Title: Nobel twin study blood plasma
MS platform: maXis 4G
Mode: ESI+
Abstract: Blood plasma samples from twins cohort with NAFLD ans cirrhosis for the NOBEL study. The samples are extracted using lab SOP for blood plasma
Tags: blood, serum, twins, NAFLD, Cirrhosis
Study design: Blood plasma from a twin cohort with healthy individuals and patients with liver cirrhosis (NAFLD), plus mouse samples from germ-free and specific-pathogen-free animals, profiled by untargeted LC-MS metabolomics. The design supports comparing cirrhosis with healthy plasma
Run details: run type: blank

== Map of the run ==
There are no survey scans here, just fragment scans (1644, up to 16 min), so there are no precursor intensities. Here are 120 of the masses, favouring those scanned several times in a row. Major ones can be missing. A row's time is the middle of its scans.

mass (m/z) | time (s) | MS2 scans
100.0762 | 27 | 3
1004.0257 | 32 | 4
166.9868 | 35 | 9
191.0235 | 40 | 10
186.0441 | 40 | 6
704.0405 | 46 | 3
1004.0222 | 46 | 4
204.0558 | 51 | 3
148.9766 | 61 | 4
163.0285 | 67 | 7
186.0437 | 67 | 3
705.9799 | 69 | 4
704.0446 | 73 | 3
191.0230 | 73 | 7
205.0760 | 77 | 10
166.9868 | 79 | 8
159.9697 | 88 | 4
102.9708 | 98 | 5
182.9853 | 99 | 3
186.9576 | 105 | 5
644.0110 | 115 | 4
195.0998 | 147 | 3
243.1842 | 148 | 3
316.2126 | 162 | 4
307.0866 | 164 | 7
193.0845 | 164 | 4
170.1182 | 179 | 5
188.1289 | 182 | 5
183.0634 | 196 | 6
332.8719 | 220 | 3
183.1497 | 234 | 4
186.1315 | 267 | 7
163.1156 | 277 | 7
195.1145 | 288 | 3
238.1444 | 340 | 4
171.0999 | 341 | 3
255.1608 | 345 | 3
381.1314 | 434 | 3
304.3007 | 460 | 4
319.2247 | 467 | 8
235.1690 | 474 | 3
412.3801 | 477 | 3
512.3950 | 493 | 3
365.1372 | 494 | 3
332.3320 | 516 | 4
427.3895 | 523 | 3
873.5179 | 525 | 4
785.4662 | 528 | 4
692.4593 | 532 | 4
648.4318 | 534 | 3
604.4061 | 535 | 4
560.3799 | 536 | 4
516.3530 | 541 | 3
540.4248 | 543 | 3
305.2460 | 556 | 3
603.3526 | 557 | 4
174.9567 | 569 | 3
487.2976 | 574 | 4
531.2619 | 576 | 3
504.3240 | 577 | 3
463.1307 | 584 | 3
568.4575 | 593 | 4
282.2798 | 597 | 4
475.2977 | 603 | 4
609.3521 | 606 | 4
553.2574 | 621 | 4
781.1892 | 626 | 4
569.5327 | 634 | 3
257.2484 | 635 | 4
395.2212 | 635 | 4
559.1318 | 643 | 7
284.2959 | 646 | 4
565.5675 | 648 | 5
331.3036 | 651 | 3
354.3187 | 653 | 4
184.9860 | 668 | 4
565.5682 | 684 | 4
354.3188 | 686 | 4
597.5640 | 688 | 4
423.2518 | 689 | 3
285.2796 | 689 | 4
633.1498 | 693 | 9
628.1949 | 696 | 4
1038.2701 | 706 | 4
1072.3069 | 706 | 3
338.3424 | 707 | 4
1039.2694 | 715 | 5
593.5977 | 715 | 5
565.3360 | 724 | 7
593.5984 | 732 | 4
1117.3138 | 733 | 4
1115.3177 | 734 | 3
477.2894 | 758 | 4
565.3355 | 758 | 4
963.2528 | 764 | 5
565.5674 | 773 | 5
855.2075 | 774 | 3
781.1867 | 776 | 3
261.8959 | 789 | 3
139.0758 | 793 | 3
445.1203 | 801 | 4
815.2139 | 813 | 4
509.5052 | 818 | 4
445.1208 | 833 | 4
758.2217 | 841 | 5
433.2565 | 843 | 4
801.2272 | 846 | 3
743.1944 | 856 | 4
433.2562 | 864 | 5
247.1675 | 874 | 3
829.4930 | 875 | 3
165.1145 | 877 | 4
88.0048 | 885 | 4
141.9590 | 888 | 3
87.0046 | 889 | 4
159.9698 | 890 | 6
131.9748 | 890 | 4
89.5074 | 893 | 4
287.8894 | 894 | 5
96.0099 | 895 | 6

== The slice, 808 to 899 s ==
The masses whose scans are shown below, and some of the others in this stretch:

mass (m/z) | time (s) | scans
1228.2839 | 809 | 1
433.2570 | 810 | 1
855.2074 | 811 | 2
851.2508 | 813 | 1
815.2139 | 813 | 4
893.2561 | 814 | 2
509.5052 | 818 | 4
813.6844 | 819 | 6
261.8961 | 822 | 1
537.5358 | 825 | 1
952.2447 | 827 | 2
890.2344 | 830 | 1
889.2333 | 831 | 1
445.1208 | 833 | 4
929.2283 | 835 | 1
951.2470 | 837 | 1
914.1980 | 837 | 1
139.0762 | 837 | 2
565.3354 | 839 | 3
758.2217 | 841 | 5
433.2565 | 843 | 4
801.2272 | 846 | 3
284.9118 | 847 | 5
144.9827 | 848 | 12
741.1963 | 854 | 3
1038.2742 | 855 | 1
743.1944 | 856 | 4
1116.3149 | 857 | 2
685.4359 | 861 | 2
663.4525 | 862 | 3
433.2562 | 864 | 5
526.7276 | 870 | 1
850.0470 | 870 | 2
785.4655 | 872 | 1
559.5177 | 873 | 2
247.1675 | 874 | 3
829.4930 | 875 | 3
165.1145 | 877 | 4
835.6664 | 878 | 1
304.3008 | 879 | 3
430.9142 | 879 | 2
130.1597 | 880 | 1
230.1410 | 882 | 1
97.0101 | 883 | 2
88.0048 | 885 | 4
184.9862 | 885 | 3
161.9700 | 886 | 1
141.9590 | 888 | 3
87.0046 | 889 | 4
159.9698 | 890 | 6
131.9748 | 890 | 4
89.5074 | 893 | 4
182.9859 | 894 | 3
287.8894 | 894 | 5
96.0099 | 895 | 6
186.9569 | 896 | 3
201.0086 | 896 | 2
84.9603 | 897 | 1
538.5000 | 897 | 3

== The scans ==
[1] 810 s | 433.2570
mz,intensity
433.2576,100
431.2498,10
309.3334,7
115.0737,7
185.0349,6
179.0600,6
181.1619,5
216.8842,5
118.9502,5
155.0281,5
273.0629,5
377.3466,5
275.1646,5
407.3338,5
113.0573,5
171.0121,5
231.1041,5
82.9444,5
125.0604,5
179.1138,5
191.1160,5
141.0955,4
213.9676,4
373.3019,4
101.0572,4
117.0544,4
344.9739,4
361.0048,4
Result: No formula scored well. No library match.

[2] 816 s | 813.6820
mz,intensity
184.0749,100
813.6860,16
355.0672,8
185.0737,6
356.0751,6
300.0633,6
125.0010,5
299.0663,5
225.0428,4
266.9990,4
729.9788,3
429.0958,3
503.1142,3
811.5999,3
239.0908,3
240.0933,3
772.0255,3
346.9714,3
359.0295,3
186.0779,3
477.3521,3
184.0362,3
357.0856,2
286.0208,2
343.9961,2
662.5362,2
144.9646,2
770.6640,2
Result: C47H94N2O6P+; most likely C47H93N2O6P as [M+H]+. No structure assigned. Class: Sphingolipids.
Peaks: 184.0749 C12H10NO+; 225.0428 C9H10N2O3P+; 813.6860 precursor

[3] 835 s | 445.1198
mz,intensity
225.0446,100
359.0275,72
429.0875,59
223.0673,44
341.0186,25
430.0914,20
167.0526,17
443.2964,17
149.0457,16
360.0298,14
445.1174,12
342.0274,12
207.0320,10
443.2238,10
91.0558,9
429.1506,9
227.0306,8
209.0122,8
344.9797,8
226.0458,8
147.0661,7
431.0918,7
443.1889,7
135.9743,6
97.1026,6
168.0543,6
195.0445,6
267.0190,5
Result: Reads as siloxane background ion.

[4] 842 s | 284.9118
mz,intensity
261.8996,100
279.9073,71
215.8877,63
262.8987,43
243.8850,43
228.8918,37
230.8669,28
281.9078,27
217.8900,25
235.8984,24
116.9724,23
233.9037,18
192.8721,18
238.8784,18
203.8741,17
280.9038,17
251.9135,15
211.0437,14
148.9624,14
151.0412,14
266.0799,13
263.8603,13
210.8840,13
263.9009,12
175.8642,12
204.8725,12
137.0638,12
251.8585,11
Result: Reads as inorganic or metal-containing ion.

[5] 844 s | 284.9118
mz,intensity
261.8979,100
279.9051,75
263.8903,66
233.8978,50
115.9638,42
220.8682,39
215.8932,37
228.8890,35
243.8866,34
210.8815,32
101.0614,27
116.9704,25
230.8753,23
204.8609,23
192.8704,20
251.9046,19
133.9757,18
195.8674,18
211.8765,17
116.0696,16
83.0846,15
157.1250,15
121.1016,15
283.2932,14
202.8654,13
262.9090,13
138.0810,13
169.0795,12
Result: Reads as inorganic or metal-containing ion.

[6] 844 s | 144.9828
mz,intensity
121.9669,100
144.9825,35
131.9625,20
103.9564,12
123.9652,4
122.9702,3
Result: Likely iron adduct ion: FeC3H7NO2+. This scan alone may not settle the call.

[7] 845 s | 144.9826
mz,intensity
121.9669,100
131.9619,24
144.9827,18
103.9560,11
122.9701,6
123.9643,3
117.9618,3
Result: Likely iron adduct ion: FeC3H7NO2+. This scan alone may not settle the call.

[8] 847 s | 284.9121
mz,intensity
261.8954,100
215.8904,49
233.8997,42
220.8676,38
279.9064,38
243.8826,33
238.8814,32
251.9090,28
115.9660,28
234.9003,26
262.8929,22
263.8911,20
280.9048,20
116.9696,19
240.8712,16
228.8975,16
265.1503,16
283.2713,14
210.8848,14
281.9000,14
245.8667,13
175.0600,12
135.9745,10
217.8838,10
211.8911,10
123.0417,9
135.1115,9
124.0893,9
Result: Reads as inorganic or metal-containing ion.

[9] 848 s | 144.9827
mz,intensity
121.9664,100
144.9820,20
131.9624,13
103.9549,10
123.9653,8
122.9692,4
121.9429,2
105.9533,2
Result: Reads as inorganic or metal-containing ion.

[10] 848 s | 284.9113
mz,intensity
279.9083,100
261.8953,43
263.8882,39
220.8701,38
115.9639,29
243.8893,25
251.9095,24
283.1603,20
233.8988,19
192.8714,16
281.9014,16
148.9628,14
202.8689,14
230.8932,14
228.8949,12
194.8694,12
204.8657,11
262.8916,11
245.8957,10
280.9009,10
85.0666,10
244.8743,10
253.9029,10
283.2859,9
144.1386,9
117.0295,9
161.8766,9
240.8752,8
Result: Reads as inorganic or metal-containing ion.

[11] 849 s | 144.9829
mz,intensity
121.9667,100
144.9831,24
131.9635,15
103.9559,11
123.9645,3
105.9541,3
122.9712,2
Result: Reads as inorganic or metal-containing ion. This scan alone may not settle the call.

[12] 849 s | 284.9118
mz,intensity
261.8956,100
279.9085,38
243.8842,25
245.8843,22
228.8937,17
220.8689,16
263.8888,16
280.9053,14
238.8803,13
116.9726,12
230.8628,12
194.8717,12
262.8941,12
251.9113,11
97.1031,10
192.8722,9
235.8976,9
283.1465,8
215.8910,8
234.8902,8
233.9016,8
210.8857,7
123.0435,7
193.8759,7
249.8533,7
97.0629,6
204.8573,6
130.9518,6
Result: Reads as inorganic or metal-containing ion.

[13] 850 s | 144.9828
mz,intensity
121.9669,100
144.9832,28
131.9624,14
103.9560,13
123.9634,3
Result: Reads as inorganic or metal-containing ion. This scan alone may not settle the call.

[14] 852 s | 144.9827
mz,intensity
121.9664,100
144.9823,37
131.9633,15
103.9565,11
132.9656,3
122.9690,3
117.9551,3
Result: Reads as inorganic or metal-containing ion.

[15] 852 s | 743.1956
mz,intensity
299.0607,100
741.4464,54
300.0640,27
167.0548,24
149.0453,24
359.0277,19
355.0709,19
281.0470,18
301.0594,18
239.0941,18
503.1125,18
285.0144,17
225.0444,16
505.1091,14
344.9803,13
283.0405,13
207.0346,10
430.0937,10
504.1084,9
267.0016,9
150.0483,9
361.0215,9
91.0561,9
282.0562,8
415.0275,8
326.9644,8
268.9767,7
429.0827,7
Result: Reads as siloxane background ion.

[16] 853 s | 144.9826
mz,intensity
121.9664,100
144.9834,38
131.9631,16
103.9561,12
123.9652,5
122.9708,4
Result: Reads as inorganic or metal-containing ion. This scan alone may not settle the call.

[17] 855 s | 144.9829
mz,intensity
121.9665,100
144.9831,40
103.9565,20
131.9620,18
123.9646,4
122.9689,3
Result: Reads as inorganic or metal-containing ion.

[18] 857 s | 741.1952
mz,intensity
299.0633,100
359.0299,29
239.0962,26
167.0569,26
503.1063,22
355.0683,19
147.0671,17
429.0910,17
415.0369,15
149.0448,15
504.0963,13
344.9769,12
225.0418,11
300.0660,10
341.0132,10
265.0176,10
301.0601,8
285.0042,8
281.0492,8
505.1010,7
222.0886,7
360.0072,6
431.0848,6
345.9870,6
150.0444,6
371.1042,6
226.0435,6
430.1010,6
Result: Reads as siloxane background ion.

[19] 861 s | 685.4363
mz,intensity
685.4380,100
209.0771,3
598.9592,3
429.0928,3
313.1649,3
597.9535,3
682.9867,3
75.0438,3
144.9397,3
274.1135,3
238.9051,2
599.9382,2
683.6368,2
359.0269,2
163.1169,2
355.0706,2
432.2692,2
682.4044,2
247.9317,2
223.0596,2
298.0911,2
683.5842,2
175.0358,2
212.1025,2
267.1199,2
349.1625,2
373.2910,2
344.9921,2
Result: The ion is C42H63NaO4P+. Another ion of the same compound would help confirm this.

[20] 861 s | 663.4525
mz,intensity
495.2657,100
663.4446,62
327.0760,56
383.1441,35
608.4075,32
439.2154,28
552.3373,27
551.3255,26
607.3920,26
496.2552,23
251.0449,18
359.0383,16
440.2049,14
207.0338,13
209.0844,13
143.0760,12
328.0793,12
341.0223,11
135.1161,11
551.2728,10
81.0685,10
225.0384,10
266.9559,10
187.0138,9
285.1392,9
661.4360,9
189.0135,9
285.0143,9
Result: Losses from the precursor: C4H8 to 607.3920. No formula scored well. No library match.

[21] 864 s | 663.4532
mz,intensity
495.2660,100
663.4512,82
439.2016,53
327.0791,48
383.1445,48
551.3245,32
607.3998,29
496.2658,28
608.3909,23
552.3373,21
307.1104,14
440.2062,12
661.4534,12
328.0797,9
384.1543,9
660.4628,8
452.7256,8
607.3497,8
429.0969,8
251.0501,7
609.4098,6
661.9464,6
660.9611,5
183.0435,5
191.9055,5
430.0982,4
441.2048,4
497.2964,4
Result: [M+H]+ of C42H63O4P; probably Tris(2,4-di-tert-butylphenyl)phosphate, CC(C)(C)c1ccc(OP(=O)(Oc2ccc(C(C)(C)C)cc2C(C)(C)C)Oc2ccc(C(C)(C)C)cc2C(C)(C)C)c(C(C)(C)C)c1 or a near isomer. Class: Organic phosphoric acids and derivatives.
Possible structures for C42H63O4P [M+H]+ (probability): Tris(2,4-di-tert-butylphenyl)phosphate, CC(C)(C)c1ccc(OP(=O)(Oc2ccc(C(C)(C)C)cc2C(C)(C)C)Oc2ccc(C(C)(C)C)cc2C(C)(C)C)c(C(C)(C)C)c1 0.39; tris(3,5-ditert-butylphenyl) phosphate, CC(C)(C)c1cc(OP(=O)(Oc2cc(C(C)(C)C)cc(C(C)(C)C)c2)Oc2cc(C(C)(C)C)cc(C(C)(C)C)c2)cc(C(C)(C)C)c1 0.03; not listed 0.58
Peaks: 439.2016 C26H32O4P+; 495.2660 C30H40O4P+; 552.3373 C34H49O4P+•; 609.4098 C38H58O4P+; 663.4512 precursor

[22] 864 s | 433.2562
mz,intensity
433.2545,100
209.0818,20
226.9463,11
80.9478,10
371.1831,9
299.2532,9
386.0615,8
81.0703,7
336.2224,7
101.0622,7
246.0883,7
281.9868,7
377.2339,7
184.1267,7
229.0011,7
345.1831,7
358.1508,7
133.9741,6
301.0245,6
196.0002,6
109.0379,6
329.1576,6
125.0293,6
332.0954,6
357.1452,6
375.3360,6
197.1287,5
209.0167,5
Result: Tentative composition C23H38NaO6+.

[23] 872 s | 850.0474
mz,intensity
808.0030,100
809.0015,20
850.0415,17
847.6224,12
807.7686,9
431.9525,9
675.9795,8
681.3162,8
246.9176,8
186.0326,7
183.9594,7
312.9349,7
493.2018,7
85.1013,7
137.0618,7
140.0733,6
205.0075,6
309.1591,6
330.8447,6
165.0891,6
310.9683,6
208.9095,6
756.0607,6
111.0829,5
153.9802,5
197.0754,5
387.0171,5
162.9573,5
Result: Losses from the precursor: C3H6 to 808.0030. No formula scored well. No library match.

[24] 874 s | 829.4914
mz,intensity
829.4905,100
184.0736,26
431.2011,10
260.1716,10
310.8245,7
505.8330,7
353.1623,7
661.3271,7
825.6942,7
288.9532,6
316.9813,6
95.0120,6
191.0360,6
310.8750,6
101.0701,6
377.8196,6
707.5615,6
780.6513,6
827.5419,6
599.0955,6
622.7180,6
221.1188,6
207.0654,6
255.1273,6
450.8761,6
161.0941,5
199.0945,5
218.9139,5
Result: No formula scored well. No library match.

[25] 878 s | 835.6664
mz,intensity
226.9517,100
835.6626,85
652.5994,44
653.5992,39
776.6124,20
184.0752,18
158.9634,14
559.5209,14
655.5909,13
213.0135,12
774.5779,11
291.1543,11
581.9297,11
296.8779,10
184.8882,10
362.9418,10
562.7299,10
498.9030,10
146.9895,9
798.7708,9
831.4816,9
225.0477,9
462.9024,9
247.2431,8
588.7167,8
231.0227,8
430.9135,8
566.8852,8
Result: Tentative composition C47H93N2NaO6P+. This scan alone may not settle the call.

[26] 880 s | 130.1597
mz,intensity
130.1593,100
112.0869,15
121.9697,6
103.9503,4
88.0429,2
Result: Tentative composition C8H20N+. This scan alone may not settle the call.

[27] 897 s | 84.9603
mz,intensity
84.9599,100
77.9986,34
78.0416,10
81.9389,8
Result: Tentative composition CH3Cl2+. Possibly formed in the source.

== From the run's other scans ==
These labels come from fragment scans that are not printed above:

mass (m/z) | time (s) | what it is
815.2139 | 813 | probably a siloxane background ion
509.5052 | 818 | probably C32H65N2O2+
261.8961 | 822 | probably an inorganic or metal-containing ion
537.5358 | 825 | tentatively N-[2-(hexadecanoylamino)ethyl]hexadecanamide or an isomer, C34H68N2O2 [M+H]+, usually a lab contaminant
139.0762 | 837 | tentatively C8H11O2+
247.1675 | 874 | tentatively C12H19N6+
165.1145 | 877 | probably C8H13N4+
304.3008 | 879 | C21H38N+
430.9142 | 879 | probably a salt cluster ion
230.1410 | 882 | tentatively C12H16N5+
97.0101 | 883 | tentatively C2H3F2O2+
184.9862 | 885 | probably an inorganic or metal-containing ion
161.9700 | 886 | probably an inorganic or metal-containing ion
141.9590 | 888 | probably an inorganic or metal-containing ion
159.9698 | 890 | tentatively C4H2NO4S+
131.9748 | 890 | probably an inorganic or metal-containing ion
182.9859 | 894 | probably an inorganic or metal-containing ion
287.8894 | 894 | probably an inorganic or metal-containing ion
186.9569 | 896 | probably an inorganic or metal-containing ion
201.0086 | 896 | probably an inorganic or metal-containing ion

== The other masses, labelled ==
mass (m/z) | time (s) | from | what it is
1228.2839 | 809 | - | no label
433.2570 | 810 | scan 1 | no label
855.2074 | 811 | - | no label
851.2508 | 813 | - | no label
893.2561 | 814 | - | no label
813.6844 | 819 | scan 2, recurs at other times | probably C47H93N2O6P [M+H]+ (perhaps background, or a peak's tail)
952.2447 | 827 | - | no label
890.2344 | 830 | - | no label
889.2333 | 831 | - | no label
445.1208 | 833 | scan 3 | probably a siloxane background ion
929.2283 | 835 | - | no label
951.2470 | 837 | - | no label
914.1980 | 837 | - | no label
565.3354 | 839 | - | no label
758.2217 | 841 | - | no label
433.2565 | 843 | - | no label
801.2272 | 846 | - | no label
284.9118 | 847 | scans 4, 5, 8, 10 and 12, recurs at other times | probably an inorganic or metal-containing ion (perhaps background, or a peak's tail)
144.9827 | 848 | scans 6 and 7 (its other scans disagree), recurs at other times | probably an iron adduct ion (perhaps background, or a peak's tail)
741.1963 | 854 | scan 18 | probably a siloxane background ion
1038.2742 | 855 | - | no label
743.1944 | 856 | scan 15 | probably a siloxane background ion
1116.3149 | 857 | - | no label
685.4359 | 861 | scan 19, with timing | probably [M+Na]+ of the molecule that gives 663.4525 (likely Tris(2,4-di-tert-butylphenyl)phosphate or an isomer), usually a lab contaminant
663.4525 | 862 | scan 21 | likely Tris(2,4-di-tert-butylphenyl)phosphate or an isomer, C42H63O4P [M+H]+, usually a lab contaminant
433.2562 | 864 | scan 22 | tentatively C23H38NaO6+
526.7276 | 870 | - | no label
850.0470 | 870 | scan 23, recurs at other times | no label (perhaps background, or a peak's tail)
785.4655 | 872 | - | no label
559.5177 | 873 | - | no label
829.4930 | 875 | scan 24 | no label
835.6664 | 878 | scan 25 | tentatively C47H93N2NaO6P+
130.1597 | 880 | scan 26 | tentatively C8H20N+
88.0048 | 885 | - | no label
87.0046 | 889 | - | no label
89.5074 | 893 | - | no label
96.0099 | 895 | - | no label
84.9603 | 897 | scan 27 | tentatively CH3Cl2+
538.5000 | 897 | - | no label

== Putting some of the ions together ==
- At 862 s, 2 masses probably come from one molecule, likely Tris(2,4-di-tert-butylphenyl)phosphate or an isomer (C42H63O4P), usually a lab contaminant: 663.4525 [M+H]+ and 685.4359 [M+Na]+.